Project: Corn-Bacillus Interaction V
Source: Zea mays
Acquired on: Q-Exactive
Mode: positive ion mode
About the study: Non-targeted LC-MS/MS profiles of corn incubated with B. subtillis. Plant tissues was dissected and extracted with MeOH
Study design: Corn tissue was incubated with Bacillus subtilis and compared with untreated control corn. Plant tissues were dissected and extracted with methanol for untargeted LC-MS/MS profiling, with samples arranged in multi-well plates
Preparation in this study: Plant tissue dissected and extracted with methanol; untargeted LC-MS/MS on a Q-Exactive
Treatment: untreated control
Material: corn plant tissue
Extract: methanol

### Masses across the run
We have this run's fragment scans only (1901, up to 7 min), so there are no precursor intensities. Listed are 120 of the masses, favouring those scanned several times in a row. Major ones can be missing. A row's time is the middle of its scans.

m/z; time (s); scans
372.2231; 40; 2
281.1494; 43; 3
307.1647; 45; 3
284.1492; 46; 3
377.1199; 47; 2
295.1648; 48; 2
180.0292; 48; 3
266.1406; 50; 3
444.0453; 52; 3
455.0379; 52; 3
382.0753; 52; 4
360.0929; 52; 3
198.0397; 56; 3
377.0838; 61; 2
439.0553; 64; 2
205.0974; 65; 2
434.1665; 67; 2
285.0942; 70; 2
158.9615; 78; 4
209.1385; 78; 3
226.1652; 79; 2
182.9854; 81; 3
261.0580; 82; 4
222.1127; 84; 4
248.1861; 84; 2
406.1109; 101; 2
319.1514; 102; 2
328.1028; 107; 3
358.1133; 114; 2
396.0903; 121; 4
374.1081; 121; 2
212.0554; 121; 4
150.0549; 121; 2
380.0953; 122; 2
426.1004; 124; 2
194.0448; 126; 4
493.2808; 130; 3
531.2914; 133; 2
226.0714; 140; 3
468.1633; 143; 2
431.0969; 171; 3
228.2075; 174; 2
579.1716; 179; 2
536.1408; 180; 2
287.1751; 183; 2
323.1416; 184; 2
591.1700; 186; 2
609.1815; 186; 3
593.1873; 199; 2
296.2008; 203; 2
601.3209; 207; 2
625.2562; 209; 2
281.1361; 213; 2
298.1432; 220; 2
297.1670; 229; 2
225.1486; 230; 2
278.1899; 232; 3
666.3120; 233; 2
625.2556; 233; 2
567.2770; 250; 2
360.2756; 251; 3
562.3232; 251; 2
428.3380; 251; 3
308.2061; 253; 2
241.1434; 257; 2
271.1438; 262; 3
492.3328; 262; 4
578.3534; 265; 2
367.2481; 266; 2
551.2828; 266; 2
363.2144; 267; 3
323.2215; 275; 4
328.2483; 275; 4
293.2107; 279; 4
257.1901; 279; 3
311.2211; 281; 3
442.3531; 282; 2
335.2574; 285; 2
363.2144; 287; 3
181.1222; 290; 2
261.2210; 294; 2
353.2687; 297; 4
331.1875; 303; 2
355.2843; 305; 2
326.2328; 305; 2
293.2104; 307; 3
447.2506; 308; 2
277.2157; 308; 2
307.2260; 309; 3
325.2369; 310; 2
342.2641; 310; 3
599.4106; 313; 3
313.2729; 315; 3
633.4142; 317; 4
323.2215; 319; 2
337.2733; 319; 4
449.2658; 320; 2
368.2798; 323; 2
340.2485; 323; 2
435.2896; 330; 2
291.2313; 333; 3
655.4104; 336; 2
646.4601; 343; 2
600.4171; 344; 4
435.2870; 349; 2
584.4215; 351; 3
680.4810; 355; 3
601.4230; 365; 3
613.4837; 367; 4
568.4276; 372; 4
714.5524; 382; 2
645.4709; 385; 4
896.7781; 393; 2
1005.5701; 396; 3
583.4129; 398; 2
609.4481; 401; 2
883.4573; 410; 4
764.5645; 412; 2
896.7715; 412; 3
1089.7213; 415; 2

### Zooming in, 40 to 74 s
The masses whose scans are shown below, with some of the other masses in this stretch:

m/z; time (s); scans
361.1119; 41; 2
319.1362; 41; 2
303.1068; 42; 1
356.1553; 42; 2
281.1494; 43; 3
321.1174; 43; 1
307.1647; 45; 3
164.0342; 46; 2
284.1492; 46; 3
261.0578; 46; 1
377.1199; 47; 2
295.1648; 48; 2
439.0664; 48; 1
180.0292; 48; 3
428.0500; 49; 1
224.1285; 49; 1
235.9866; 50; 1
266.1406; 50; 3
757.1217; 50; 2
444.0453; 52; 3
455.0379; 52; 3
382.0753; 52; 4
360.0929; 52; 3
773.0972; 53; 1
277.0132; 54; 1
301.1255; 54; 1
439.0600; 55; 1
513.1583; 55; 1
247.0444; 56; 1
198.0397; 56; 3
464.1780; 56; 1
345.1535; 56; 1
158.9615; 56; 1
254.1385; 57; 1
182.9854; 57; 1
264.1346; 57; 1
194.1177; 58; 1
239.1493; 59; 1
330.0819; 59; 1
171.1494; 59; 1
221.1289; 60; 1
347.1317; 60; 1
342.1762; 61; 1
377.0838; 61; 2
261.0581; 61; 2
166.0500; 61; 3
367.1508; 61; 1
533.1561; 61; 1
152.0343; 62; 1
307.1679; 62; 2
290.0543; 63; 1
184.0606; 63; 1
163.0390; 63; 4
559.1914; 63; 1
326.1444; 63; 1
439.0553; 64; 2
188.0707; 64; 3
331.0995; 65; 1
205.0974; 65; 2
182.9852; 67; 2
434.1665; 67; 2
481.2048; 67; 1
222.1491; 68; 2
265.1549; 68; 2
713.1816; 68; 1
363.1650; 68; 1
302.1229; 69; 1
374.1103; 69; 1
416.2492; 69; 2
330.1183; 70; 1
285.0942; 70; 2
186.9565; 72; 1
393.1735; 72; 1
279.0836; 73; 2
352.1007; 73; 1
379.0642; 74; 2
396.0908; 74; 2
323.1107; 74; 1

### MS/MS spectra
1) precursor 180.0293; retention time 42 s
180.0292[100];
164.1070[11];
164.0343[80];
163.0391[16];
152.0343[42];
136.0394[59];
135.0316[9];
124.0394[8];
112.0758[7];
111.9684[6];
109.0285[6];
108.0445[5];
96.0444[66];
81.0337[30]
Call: Composition C8H6NO4+; not identified further.
Chance of each structure: 7-hydroxy-4H-1,4-benzoxazine-2,3-dione, O=c1[nH]c2ccc(O)cc2oc1=O as [M+H]+ 0.09; TRIBOA, O=C1C(O)Oc2cc(O)ccc2N1O as [M+H-H2O]+ 0.06; not listed 0.85
Assigned peaks: 81.0337 = C5H5O+ (C3HNO3 lost); 96.0444 = C5H6NO+ (C3O3 lost); 108.0445 = C6H6NO+ (C2O3 lost); 109.0285 = C6H5O2+ (C2HNO2 lost); 124.0394 = C6H6NO2+ (C2O2 lost); 135.0316 = C7H5NO2+•; 136.0394 = C7H6NO2+ (CO2 lost); 152.0343 = C7H6NO3+ (CO lost); 180.0292 = precursor

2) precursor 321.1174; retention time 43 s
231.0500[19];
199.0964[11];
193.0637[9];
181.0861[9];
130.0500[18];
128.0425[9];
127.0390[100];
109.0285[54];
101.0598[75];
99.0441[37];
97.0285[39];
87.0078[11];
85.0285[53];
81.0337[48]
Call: Ion C13H21O9+, likely [M+H]+ of C13H20O9; structure open.
Assigned peaks: 81.0337 = C5H5O+; 85.0285 = C4H5O2+; 87.0078 = C3H3O3+; 97.0285 = C5H5O2+; 99.0441 = C5H7O2+; 101.0598 = C5H9O2+; 109.0285 = C6H5O2+; 127.0390 = C6H7O3+; 181.0861 = C10H13O3+; 199.0964 = C10H15O4+; 231.0500 = C9H11O7+ (C4H10O2 lost)

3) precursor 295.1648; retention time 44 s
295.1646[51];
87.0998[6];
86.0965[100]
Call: Ion formula probably C15H23N2O4+. Class: Carboxylic acids and derivatives.
Chance of each structure for C15H22N2O4 [M+H]+: H-Leu-Tyr-OH, CC(C)CC(N)C(=O)NC(Cc1ccc(O)cc1)C(=O)O 0.15; Ile-Tyr, CCC(C)C(N)C(=O)NC(Cc1ccc(O)cc1)C(=O)O 0.05; not listed 0.80
Assigned peaks: 86.0965 = C5H12N+; 295.1646 = precursor

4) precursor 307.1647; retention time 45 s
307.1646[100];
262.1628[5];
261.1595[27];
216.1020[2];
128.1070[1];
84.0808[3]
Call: Ion formula probably C16H23N2O4+. This scan alone may not settle the call.
Assigned peaks: 84.0808 = C5H10N+; 128.1070 = C7H14NO+; 216.1020 = C13H14NO2+ (C3H9NO2 lost); 261.1595 = C15H21N2O2+ (CH2O2 lost); 307.1646 = precursor

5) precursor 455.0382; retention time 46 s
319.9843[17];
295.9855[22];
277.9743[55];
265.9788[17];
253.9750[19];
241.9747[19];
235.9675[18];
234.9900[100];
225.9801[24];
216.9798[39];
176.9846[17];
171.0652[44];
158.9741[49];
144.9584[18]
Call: Likely inorganic or metal-containing ion.

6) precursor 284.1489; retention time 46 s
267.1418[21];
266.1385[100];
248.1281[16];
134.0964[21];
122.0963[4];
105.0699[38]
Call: Ion C14H22NO5+, likely [M+H]+ of C14H21NO5; structure open.
Chance of each structure for C14H21NO5 [M+H]+: 3,4,5,6-tetrahydroxy-2-(2-phenylethylamino)hexanal, O=CC(NCCc1ccccc1)C(O)C(O)C(O)CO 0.14; OCC1OC(O)(CNCCc2ccccc2)C(O)C1O (in silico) 0.05; OC1COC(O)(CNCCc2ccccc2)C(O)C1O (in silico) 0.05; OCC1(O)OC(CNCCc2ccccc2)C(O)C1O 0.03; not listed 0.73
Assigned peaks: 105.0699 = C8H9+; 122.0963 = C8H12N+; 134.0964 = C9H12N+; 248.1281 = C14H18NO3+ (2 H2O lost); 266.1385 = C14H20NO4+ (H2O lost)

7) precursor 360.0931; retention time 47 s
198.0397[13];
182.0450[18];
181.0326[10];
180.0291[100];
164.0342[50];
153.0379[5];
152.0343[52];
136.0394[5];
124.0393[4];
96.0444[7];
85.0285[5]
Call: Tentatively TRIBOA-glucoside, O=C1C(OC2OC(CO)C(O)C(O)C2O)Oc2cc(O)ccc2N1O or a related isomer (C14H17NO10, [M+H]+).
Assigned peaks: 85.0285 = C4H5O2+; 96.0444 = C5H6NO+; 124.0393 = C6H6NO2+; 136.0394 = C7H6NO2+; 152.0343 = C7H6NO3+; 164.0342 = C8H6NO3+; 180.0291 = C8H6NO4+; 182.0450 = C8H8NO4+; 198.0397 = C8H8NO5+

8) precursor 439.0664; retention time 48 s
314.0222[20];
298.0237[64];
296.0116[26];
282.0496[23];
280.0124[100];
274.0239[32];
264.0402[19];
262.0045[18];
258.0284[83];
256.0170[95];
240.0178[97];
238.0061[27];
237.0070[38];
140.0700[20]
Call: Reads as iron adduct ion (FeC16H24O9Na+).

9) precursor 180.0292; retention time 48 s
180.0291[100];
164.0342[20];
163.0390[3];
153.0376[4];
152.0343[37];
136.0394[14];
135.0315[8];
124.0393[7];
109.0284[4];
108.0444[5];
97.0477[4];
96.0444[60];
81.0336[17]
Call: Composition C8H6NO4+; not identified further.
Chance of each structure for C8H5NO4 [M+H]+: 7-hydroxy-4H-1,4-benzoxazine-2,3-dione, O=c1[nH]c2ccc(O)cc2oc1=O 0.28; not listed 0.72
Assigned peaks: 81.0336 = C5H5O+ (C3HNO3 lost); 96.0444 = C5H6NO+ (C3O3 lost); 108.0444 = C6H6NO+ (C2O3 lost); 109.0284 = C6H5O2+ (C2HNO2 lost); 124.0393 = C6H6NO2+ (C2O2 lost); 135.0315 = C7H5NO2+•; 136.0394 = C7H6NO2+ (CO2 lost); 152.0343 = C7H6NO3+ (CO lost); 180.0291 = precursor

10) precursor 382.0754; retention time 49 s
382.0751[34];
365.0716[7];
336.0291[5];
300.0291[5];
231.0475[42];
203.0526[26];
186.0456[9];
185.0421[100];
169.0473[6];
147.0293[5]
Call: Elutes with scan 7, and together they fit one molecule, C14H17NO10, as [M+H]+ there and [M+Na]+ here. The ion is then C14H17NNaO10+.
Assigned peaks: 147.0293 = C5H7O5+; 169.0473 = C6H10NaO4+; 185.0421 = C6H10NaO5+; 203.0526 = C6H12NaO6+; 231.0475 = C7H12NaO7+; 382.0751 = precursor

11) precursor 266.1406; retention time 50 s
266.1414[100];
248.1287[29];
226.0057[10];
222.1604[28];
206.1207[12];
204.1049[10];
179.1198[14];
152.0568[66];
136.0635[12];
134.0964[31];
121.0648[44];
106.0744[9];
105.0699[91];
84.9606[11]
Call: Neutral losses: C2H4O2 to 206.1207. Small ions: 134.0964 C9H12N+, 105.0699 C8H9+. Formula: undetermined. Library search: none.

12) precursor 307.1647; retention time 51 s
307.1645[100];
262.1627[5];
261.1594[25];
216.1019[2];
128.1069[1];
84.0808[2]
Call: Ion formula probably C16H23N2O4+. This scan alone may not settle the call.
Assigned peaks: 84.0808 = C5H10N+; 128.1069 = C7H14NO+; 216.1019 = C13H14NO2+ (C3H9NO2 lost); 261.1594 = C15H21N2O2+ (CH2O2 lost); 307.1645 = precursor

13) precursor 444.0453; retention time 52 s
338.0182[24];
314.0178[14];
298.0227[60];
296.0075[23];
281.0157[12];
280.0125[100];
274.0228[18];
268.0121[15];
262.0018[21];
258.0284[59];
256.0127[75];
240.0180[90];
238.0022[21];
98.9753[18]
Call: Likely metal adduct ion.

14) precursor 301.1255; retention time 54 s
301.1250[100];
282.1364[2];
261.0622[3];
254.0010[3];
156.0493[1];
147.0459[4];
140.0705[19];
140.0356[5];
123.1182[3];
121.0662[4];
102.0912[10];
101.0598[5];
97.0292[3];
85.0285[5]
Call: Small ions: 97.0292 C5H5O2+, 85.0285 C4H5O2+. Formula: undetermined. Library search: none.

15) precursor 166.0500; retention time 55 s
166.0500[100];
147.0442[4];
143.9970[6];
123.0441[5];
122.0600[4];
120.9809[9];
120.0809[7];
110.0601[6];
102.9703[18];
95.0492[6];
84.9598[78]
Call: Reads as calcium adduct ion (CaC2H12N3O3+).

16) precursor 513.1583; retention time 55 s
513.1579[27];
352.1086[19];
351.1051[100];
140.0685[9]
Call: Ion C21H30NaO13+, likely [M+Na]+ of C21H30O13; structure open.
Assigned peaks: 351.1051 = C15H20NaO8+; 513.1579 = precursor

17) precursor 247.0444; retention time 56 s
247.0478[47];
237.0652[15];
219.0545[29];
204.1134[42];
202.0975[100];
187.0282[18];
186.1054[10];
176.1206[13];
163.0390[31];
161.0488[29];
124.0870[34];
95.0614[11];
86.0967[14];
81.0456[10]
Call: Small ions: 95.0614 C5H7N2+, 81.0456 C4H5N2+. Formula: undetermined. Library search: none.

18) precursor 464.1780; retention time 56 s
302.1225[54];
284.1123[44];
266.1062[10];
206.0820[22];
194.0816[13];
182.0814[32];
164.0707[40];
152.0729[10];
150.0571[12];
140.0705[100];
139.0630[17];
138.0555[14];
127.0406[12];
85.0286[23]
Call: Ion C19H30NO12+, likely [M+H]+ of C19H29NO12; structure open.
Assigned peaks: 85.0286 = C4H5O2+; 138.0555 = C7H8NO2+; 139.0630 = C7H9NO2+•; 140.0705 = C7H10NO2+; 164.0707 = C9H10NO2+; 182.0814 = C9H12NO3+; 194.0816 = C10H12NO3+; 206.0820 = C11H12NO3+; 284.1123 = C13H18NO6+; 302.1225 = C13H20NO7+

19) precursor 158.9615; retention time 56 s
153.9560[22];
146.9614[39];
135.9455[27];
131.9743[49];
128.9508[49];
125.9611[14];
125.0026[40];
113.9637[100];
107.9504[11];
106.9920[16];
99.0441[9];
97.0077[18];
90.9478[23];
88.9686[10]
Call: Likely salt cluster ion.

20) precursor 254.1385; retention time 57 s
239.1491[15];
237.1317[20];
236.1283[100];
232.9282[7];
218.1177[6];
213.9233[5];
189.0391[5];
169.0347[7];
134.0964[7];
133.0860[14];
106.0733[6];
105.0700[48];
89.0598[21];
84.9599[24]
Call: Ion C13H20NO4+, likely [M+H]+ of C13H19NO4; structure open. Class: Benzene and substituted derivatives.
Assigned peaks: 89.0598 = C4H9O2+; 105.0700 = C8H9+; 133.0860 = C6H13O3+; 134.0964 = C9H12N+; 218.1177 = C13H16NO2+ (2 H2O lost); 236.1283 = C13H18NO3+ (H2O lost)

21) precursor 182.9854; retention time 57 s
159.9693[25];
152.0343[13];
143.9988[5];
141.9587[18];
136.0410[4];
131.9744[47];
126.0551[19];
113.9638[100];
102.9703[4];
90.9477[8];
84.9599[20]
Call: Likely inorganic or metal-containing ion.

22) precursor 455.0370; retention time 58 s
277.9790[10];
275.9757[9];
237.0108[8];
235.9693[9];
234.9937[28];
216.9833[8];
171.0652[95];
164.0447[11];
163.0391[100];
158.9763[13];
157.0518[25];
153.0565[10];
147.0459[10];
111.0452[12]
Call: Likely inorganic or metal-containing ion. This scan alone may not settle the call.

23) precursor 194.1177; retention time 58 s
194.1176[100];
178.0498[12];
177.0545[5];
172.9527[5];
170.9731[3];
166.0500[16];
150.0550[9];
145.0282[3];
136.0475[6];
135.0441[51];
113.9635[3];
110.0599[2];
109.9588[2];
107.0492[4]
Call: Ion C11H16NO2+, likely [M+H]+ of C11H15NO2; structure open.
Assigned peaks: 107.0492 = C7H7O+ (C4H9NO lost); 110.0599 = C6H8NO+ (C5H8O lost); 135.0441 = C8H7O2+ (C3H9N lost); 150.0550 = C8H8NO2+ (C3H8 lost); 194.1176 = precursor

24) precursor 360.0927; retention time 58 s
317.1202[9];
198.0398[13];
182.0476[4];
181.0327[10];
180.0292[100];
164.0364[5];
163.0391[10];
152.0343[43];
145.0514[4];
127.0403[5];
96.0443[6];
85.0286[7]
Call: Tentatively TRIBOA-glucoside, O=C1C(OC2OC(CO)C(O)C(O)C2O)Oc2cc(O)ccc2N1O or a related isomer (C14H17NO10, [M+H]+).
Assigned peaks: 85.0286 = C4H5O2+; 96.0443 = C5H6NO+; 152.0343 = C7H6NO3+; 163.0391 = C9H7O3+; 180.0292 = C8H6NO4+; 198.0398 = C8H8NO5+

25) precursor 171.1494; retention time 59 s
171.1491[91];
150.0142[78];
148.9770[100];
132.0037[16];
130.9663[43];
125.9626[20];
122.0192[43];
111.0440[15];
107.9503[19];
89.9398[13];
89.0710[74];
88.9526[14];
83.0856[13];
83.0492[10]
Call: Ion formula probably C9H19N2O+. This scan alone may not settle the call. Some main peaks are unassigned, so the spectrum may be mixed.

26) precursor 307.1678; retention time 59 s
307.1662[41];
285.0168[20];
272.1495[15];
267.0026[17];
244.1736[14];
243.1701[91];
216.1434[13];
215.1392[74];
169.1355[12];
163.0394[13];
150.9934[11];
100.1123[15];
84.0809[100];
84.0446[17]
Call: Small ions: 100.1123 C6H14N+, 84.0809 C5H10N+, 84.0446 C4H6NO+. Tentative formulas, best first: C13H27N2O4S+ 0.25. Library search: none.

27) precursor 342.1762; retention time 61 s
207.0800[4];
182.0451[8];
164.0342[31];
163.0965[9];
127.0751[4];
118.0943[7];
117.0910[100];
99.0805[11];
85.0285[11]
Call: Composition C13H28NO9+; not identified further. Class: Fatty Acyls.
Assigned peaks: 85.0285 = C4H5O2+; 99.0805 = C6H11O+; 117.0910 = C6H13O2+; 127.0751 = C7H11O2+; 163.0965 = C7H15O4+; 164.0342 = C8H6NO3+; 182.0451 = C8H8NO4+

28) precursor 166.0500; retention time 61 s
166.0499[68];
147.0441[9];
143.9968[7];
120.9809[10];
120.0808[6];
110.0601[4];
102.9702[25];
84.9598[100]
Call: Reads as calcium adduct ion (CaC2H12N3O3+).

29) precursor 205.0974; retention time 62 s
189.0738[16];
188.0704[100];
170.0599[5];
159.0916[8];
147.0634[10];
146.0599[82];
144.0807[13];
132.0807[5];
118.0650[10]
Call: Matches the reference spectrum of Tryptophan. Formula C11H12N2O2, ion [M+H]+, structure NC(Cc1c[nH]c2ccccc12)C(=O)O. The isomer O=C(O)CNCc1c[nH]c2ccccc12 fits about as well.
Assigned peaks: 118.0650 = C8H8N+ (C3H5NO2 lost); 132.0807 = C9H10N+ (C2H3NO2 lost); 144.0807 = C10H10N+ (CH3NO2 lost); 146.0599 = C9H8NO+ (C2H5NO lost); 159.0916 = C10H11N2+ (CH2O2 lost); 170.0599 = C11H8NO+ (H2O + NH3 lost); 188.0704 = C11H10NO2+ (NH3 lost)

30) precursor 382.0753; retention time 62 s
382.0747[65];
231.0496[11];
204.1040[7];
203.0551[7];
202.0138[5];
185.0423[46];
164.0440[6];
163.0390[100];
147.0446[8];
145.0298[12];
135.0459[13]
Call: This mass peaks at the same time as that of scan 7, and together they fit one molecule, C14H17NO10, as [M+H]+ there and [M+Na]+ here. That would make the ion C14H17NNaO10+.
Assigned peaks: 147.0446 = C9H7O2+; 163.0390 = C9H7O3+; 185.0423 = C6H10NaO5+; 203.0551 = C8H11O6+; 231.0496 = C9H11O7+; 382.0747 = precursor

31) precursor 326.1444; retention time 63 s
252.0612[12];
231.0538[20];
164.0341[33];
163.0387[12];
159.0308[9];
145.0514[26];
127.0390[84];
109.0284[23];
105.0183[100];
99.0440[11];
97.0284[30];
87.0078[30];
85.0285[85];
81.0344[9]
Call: Composition C12H24NO9+; not identified further.
Assigned peaks: 81.0344 = C5H5O+; 85.0285 = C4H5O2+; 87.0078 = C3H3O3+; 97.0284 = C5H5O2+; 99.0440 = C5H7O2+; 105.0183 = C3H5O4+; 109.0284 = C6H5O2+; 127.0390 = C6H7O3+; 163.0387 = C9H7O3+; 164.0341 = C8H6NO3+

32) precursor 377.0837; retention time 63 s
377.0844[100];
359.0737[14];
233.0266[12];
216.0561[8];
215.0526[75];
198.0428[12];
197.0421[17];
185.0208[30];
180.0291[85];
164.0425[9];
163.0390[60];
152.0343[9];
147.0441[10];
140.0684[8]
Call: Ion formula probably C16H18NaO9+.
Assigned peaks: 147.0441 = C9H7O2+; 163.0390 = C9H7O3+; 185.0208 = C9H6NaO3+; 197.0421 = C7H10NaO5+; 215.0526 = C7H12NaO6+; 233.0266 = C6H10NaO8+; 359.0737 = C16H16NaO8+ (H2O lost); 377.0844 = precursor

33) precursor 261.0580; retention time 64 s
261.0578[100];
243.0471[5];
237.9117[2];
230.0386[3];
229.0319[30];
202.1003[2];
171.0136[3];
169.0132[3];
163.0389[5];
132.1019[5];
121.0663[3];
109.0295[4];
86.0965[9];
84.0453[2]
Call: Neutral losses: H2O to 243.0471, CH4O to 229.0319. Formula: undetermined. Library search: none.

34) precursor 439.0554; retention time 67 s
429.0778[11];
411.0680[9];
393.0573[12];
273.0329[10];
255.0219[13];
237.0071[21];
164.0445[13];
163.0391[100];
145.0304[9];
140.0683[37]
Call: Reads as calcium adduct ion (CaC17H19O11+). This scan alone may not settle the call.

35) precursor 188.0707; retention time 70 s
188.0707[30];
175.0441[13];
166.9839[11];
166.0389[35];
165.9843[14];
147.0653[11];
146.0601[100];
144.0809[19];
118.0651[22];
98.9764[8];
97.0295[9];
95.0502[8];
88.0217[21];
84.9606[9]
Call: Elutes with scan 29, and together they fit one molecule, C11H12N2O2, as [M+H]+ there and [M+H-NH3]+ here. That would make the ion C11H10NO2+.
Assigned peaks: 95.0502 = C6H7O+ (C5H3NO lost); 118.0651 = C8H8N+ (C3H2O2 lost); 144.0809 = C10H10N+ (CO2 lost); 146.0601 = C9H8NO+ (C2H2O lost); 188.0707 = precursor

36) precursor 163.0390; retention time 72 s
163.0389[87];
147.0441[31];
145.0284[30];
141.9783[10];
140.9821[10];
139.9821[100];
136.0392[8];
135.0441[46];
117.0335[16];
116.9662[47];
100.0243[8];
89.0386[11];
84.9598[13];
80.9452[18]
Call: Ion formula probably C9H7O3+.

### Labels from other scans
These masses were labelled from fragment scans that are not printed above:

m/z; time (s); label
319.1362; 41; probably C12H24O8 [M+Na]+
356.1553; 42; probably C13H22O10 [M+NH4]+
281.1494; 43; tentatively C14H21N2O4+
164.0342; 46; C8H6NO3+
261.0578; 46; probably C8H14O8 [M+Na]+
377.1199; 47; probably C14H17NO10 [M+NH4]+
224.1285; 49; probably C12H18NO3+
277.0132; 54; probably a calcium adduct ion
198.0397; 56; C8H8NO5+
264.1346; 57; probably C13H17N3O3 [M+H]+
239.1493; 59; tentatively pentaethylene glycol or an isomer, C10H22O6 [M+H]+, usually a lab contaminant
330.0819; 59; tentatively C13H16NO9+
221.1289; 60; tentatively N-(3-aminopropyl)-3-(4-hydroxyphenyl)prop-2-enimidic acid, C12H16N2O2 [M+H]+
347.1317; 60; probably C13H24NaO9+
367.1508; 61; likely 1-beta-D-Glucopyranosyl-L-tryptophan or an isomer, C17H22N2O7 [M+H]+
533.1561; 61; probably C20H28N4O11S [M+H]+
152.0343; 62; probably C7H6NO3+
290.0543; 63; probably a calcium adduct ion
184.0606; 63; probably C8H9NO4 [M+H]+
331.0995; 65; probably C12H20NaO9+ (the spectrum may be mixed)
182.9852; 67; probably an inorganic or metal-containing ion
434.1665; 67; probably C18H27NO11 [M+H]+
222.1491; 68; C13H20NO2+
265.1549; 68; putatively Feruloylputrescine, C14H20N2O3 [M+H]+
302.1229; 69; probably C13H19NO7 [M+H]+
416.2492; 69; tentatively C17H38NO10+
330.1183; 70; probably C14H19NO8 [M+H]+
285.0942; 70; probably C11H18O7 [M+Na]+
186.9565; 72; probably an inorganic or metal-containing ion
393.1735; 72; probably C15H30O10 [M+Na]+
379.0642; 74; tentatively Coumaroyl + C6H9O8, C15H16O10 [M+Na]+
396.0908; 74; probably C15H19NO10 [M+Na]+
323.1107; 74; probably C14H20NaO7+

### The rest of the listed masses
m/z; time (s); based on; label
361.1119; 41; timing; probably [M+Na]+ of the molecule that gives 356.1553 (C13H22O10)
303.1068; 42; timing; probably [M+H-2H2O]+ of the molecule that gives 356.1553 (C13H22O10)
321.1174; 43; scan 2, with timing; probably [M+H-H2O]+ of the molecule that gives 356.1553 (C13H22O10)
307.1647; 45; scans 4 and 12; tentatively C16H23N2O4+
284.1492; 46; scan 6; probably C14H21NO5 [M+H]+
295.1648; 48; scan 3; tentatively C15H23N2O4+
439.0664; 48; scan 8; probably an iron adduct ion
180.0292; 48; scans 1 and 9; C8H6NO4+
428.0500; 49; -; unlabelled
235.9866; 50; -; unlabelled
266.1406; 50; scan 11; unlabelled
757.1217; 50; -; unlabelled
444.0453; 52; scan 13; probably a metal adduct ion
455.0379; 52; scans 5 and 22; probably an inorganic or metal-containing ion
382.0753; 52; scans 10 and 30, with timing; probably [M+Na]+ of the molecule that gives 360.0929 (tentatively TRIBOA-glucoside or an isomer)
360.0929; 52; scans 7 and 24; tentatively TRIBOA-glucoside or an isomer, C14H17NO10 [M+H]+
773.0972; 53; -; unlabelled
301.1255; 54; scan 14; unlabelled
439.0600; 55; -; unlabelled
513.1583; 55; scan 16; probably C21H30O13 [M+Na]+
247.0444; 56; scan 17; unlabelled
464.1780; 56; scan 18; probably C19H29NO12 [M+H]+
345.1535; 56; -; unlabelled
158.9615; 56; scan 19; probably a salt cluster ion
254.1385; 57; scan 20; probably C13H19NO4 [M+H]+
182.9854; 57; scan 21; probably an inorganic or metal-containing ion
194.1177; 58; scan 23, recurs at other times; probably C11H15NO2 [M+H]+ (perhaps background, or a peak's tail)
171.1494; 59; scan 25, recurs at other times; tentatively C9H19N2O+ (the spectrum may be mixed) (perhaps background, or a peak's tail)
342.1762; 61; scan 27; C13H28NO9+
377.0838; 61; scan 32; tentatively C16H18NaO9+
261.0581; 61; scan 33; unlabelled
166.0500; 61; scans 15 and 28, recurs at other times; probably a calcium adduct ion (perhaps background, or a peak's tail)
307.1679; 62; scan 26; unlabelled
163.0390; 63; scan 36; tentatively C9H7O3+
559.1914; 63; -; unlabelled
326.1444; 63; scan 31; C12H24NO9+
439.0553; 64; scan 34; probably a calcium adduct ion
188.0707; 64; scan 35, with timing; probably [M+H-NH3]+ of the molecule that gives 205.0974 (putatively Tryptophan or an isomer)
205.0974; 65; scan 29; putatively Tryptophan or an isomer, C11H12N2O2 [M+H]+
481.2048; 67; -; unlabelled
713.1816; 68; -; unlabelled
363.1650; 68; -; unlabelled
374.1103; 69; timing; probably [M+NH4]+ of the molecule that gives 379.0642 (tentatively Coumaroyl + C6H9O8)
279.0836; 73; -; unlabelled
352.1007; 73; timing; probably [M+Na]+ of the molecule that gives 330.1183 (C14H19NO8)

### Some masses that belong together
- At 42 s, 4 masses probably come from one molecule, C13H22O10: 356.1553 [M+NH4]+, 361.1119 [M+Na]+, 321.1174 [M+H-H2O]+ and 303.1068 [M+H-2H2O]+.
- At 52 s, 2 masses probably come from one molecule, tentatively TRIBOA-glucoside or an isomer (C14H17NO10): 360.0929 [M+H]+ and 382.0753 [M+Na]+.
- At 65 s, 2 masses probably come from one molecule, putatively Tryptophan or an isomer (C11H12N2O2): 205.0974 [M+H]+ and 188.0707 [M+H-NH3]+.
- At 70 s, 2 masses probably come from one molecule, C14H19NO8: 330.1183 [M+H]+ and 352.1007 [M+Na]+.
- At 74 s, 2 masses probably come from one molecule, tentatively Coumaroyl + C6H9O8 (C15H16O10): 379.0642 [M+Na]+ and 374.1103 [M+NH4]+.